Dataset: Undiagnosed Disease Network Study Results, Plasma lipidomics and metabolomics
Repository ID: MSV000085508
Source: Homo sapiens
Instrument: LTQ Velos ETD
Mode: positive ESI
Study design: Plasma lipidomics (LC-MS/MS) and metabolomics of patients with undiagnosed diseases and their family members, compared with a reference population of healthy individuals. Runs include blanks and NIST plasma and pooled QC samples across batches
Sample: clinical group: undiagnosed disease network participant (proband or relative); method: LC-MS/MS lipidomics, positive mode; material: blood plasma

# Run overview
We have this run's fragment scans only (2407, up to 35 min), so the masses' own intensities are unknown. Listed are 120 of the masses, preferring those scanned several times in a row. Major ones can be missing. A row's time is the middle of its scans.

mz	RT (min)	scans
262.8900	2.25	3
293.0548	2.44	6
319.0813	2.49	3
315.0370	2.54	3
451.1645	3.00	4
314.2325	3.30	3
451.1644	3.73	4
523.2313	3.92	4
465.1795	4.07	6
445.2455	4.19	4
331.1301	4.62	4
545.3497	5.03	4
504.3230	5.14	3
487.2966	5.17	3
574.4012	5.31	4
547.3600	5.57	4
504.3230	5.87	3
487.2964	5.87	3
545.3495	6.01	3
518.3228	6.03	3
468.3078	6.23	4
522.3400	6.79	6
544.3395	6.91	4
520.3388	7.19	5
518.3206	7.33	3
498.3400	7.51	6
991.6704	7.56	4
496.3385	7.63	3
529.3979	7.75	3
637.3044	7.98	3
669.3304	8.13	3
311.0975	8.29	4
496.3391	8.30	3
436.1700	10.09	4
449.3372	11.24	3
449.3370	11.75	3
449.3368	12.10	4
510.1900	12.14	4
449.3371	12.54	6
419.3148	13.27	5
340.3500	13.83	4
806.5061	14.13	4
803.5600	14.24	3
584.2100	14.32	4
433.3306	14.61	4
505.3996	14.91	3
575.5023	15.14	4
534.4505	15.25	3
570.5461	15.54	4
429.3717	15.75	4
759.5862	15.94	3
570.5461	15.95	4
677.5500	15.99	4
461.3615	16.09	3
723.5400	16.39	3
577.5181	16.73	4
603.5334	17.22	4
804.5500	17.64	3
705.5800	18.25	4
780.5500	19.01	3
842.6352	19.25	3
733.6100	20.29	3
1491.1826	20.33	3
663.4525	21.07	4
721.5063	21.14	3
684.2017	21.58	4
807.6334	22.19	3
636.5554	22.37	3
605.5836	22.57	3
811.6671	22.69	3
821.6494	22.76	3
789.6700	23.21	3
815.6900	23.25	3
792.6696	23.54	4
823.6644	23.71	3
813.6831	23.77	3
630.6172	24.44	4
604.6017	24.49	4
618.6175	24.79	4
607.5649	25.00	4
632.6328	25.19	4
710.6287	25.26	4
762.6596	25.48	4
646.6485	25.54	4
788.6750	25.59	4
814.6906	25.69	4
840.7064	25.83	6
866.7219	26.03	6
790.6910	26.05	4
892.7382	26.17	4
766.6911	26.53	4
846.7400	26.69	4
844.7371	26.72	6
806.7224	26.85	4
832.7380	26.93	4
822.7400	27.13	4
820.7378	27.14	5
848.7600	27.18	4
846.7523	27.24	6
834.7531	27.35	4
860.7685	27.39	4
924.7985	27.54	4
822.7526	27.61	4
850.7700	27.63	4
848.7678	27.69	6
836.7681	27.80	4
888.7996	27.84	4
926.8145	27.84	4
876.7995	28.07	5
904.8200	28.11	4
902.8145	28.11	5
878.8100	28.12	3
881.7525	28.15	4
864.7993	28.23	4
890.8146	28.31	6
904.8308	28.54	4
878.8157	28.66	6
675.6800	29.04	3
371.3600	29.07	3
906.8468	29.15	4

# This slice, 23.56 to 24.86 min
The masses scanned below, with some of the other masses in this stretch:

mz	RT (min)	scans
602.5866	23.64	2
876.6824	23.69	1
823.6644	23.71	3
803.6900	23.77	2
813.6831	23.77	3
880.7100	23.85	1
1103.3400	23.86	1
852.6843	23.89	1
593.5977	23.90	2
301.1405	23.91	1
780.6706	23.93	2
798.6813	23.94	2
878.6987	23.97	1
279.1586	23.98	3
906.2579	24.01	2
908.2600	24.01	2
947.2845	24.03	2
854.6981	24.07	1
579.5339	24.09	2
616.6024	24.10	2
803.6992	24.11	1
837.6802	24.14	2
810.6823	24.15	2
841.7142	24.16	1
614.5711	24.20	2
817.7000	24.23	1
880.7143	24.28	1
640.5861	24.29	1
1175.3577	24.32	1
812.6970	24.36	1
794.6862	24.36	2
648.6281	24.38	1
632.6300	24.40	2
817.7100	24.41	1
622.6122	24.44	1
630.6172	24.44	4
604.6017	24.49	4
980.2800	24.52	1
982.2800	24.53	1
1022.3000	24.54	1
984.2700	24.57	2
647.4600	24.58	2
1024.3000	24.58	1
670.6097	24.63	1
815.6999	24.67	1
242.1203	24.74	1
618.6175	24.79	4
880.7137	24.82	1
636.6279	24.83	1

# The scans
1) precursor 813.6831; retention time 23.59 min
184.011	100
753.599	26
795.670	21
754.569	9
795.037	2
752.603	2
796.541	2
Tentative composition C47H94N2O6P+. This scan alone may not settle the call.

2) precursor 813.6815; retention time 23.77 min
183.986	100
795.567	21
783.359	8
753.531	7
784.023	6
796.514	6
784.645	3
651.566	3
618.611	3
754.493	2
Tentative composition C47H94N2O6P+. This scan alone may not settle the call.

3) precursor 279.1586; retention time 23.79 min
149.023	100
Likely formula C16H22O4 ([M+H]+, ion C16H23O4+).
Ranked candidates for C16H22O4 [M+H]+:
Dibutyl phthalate, CCCCOC(=O)c1ccccc1C(=O)OCCCC, p=0.27
Diisobutyl phthalate, CC(C)COC(=O)c1ccccc1C(=O)OCC(C)C, p=0.06
Octyl hydrogen phthalate, CCCCCCCCOC(=O)c1ccccc1C(=O)O, p=0.05
something else, p=0.62
Annotated peaks:
149.023 C8H5O3+ (loss of C8H18O)

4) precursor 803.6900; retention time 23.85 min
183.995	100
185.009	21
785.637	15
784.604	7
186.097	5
Tentative composition C46H94N2O6P+. The selected precursor is its M+2 isotope peak.

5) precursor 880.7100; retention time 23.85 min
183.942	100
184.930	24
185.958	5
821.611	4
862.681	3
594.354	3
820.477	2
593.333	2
Tentative composition C52H99NO7P+. This scan alone may not settle the call. Much of the strong signal is not assigned to this ion.

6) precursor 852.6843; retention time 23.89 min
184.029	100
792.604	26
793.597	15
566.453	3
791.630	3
Tentative composition C50H95NO7P+. This scan alone may not settle the call.
Annotated peaks:
792.604 C47H85O7P+•
184.029 C8H9O3P+•

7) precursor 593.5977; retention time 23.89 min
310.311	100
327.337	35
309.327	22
Likely CCCCCCCCCCCCCCCCCC(=O)NCCNC(=O)CCCCCCCCCCCCCCCCC or a close isomer (C38H76N2O2, [M+H]+).
Annotated peaks:
327.337 C20H43N2O+
310.311 C20H40NO+
309.327 C20H41N2+

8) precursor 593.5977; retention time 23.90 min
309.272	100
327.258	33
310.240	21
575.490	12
Tentative composition C38H77N2O2+. This scan alone may not settle the call. Much of the strong signal is not assigned to this ion.

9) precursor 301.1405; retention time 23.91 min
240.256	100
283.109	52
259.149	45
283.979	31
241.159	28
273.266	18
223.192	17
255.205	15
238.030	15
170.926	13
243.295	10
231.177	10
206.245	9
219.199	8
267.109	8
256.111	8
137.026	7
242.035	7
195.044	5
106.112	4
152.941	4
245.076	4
The ion is C16H22NaO4+. Another ion of the same compound would help confirm this.

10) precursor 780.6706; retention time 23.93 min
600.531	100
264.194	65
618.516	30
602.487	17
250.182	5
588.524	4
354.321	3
Likely formula C47H91NO8 ([M+H-H2O]+, ion C47H90NO7+). Class: Sphingolipids. This scan alone may not settle the call.

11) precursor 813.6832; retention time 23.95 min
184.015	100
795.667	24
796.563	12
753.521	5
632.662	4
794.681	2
Tentative composition C47H94N2O6P+. This scan alone may not settle the call.
Annotated peaks:
184.015 C7H7NO3P+

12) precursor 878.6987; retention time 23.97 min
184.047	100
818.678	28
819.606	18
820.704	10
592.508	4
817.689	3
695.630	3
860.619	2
Tentative composition C52H97NO7P+. This scan alone may not settle the call.

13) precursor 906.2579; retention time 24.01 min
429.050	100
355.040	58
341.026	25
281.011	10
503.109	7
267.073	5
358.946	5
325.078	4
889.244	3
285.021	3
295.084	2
Likely siloxane background ion. This scan alone may not settle the call.

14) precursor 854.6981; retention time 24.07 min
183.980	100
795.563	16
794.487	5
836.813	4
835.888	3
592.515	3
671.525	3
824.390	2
Tentative composition C50H97NO7P+. This scan alone may not settle the call.

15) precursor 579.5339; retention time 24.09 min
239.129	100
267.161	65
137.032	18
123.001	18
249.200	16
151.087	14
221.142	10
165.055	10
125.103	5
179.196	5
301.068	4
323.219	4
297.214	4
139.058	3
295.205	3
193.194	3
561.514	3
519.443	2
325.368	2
The ion is C37H71O4+. This scan alone may not settle the call.

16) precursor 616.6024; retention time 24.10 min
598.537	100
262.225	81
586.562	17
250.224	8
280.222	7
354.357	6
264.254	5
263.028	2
The ion is C41H78NO2+. This scan alone may not settle the call. Much of the strong signal is not assigned to this ion.

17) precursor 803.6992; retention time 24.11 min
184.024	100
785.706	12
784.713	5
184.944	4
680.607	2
Tentative composition C46H96N2O6P+. This scan alone may not settle the call.

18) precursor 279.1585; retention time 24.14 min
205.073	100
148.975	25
The ion is C16H23O4+. This scan alone may not settle the call. Much of the strong signal is not assigned to this ion.

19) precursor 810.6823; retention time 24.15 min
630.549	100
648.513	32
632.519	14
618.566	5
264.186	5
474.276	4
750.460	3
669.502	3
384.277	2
The ion is C48H92NO8+. This scan alone may not settle the call.

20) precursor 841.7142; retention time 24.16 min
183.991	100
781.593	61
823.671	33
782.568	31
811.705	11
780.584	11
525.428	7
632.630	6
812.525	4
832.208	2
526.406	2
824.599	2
The ion is C49H98N2O6P+. This scan alone may not settle the call. Much of the strong signal is not assigned to this ion.

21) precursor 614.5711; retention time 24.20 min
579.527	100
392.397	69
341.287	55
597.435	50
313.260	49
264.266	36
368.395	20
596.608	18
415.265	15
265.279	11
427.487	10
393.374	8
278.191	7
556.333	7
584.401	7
Tentative composition C37H76NO5+.

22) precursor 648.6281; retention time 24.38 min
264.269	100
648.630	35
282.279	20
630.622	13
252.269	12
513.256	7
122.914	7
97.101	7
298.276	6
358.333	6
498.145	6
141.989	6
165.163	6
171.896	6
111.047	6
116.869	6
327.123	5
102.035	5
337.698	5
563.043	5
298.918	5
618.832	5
The fragments point to ceramide: Cer 18:1;O2/24:1, C42H81NO3, [M+H]+. Double-bond positions are not determined.
Annotated peaks:
648.630 C42H82NO3+ precursor
282.279 C18H36NO+
264.269 C18H34N+
252.269 C17H34N+
165.163 C12H21+
97.101 C7H13+

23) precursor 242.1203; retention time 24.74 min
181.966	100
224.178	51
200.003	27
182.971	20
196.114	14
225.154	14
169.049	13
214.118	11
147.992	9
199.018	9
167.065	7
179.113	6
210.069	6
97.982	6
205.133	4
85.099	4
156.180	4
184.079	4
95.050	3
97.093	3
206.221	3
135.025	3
Precursor loses CH2O2 to 196.114.

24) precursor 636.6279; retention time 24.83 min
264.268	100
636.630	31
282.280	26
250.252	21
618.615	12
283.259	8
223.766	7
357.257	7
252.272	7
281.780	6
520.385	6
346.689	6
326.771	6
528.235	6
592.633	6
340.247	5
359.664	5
[M+H]+ of Cer 18:1;O2/23:0, C41H81NO3 (rule-based lipid annotation). Double-bond positions are not determined.
Annotated peaks:
636.630 C41H82NO3+ precursor
264.268 C18H34N+
250.252 C17H32N+

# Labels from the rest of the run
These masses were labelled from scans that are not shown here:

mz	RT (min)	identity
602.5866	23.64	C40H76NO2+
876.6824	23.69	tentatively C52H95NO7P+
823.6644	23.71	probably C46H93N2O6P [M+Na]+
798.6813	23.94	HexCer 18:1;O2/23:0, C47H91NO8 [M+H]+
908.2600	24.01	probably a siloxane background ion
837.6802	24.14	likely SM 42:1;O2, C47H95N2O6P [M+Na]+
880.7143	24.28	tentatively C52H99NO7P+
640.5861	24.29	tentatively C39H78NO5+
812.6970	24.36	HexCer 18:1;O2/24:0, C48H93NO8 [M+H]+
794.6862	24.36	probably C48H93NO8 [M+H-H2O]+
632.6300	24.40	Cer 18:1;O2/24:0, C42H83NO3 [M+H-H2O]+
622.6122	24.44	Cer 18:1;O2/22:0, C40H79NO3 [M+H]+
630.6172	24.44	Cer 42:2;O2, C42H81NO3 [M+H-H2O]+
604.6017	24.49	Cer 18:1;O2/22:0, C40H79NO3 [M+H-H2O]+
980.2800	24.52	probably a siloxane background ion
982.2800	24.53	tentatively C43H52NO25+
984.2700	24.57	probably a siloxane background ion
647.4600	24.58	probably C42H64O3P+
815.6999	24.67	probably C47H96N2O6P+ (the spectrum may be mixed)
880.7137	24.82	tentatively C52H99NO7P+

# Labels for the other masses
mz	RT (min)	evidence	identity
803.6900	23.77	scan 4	perhaps an isotope peak of C46H94N2O6P+
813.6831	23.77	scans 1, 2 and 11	tentatively C47H94N2O6P+
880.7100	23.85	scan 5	tentatively C52H99NO7P+ (the spectrum may be mixed)
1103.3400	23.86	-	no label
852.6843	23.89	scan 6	tentatively C50H95NO7P+
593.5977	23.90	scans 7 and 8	likely CCCCCCCCCCCCCCCCCC(=O)NCCNC(=O)CCCCCCCCCCCCCCCCC or an isomer, C38H76N2O2 [M+H]+, usually a lab contaminant
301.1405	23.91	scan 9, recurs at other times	probably C16H22NaO4+ (perhaps background, or a peak's tail)
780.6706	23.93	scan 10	probably C47H91NO8 [M+H-H2O]+
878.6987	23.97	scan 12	tentatively C52H97NO7P+
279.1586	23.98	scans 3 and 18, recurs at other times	probably C16H22O4 [M+H]+ (perhaps background, or a peak's tail)
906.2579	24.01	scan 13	probably a siloxane background ion
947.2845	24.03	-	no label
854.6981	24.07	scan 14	tentatively C50H97NO7P+
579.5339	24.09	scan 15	probably C37H71O4+
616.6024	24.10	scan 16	probably C41H78NO2+ (the spectrum may be mixed)
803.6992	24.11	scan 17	tentatively C46H96N2O6P+
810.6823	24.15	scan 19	probably C48H92NO8+
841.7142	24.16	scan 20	probably C49H98N2O6P+ (the spectrum may be mixed)
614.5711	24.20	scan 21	tentatively C37H76NO5+
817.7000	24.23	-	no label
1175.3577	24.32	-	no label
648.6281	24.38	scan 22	Cer 18:1;O2/24:1, C42H81NO3 [M+H]+
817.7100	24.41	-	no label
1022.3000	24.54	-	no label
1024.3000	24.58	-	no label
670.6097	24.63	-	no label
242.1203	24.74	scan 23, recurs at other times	no label (perhaps background, or a peak's tail)
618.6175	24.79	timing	probably [M+H-H2O]+ of the molecule that gives 636.6279 (Cer 18:1;O2/23:0)
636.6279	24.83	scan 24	Cer 18:1;O2/23:0, C41H81NO3 [M+H]+

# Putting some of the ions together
- At 24.83 min, 2 masses probably come from one molecule, Cer 18:1;O2/23:0 (C41H81NO3): 636.6279 [M+H]+ and 618.6175 [M+H-H2O]+.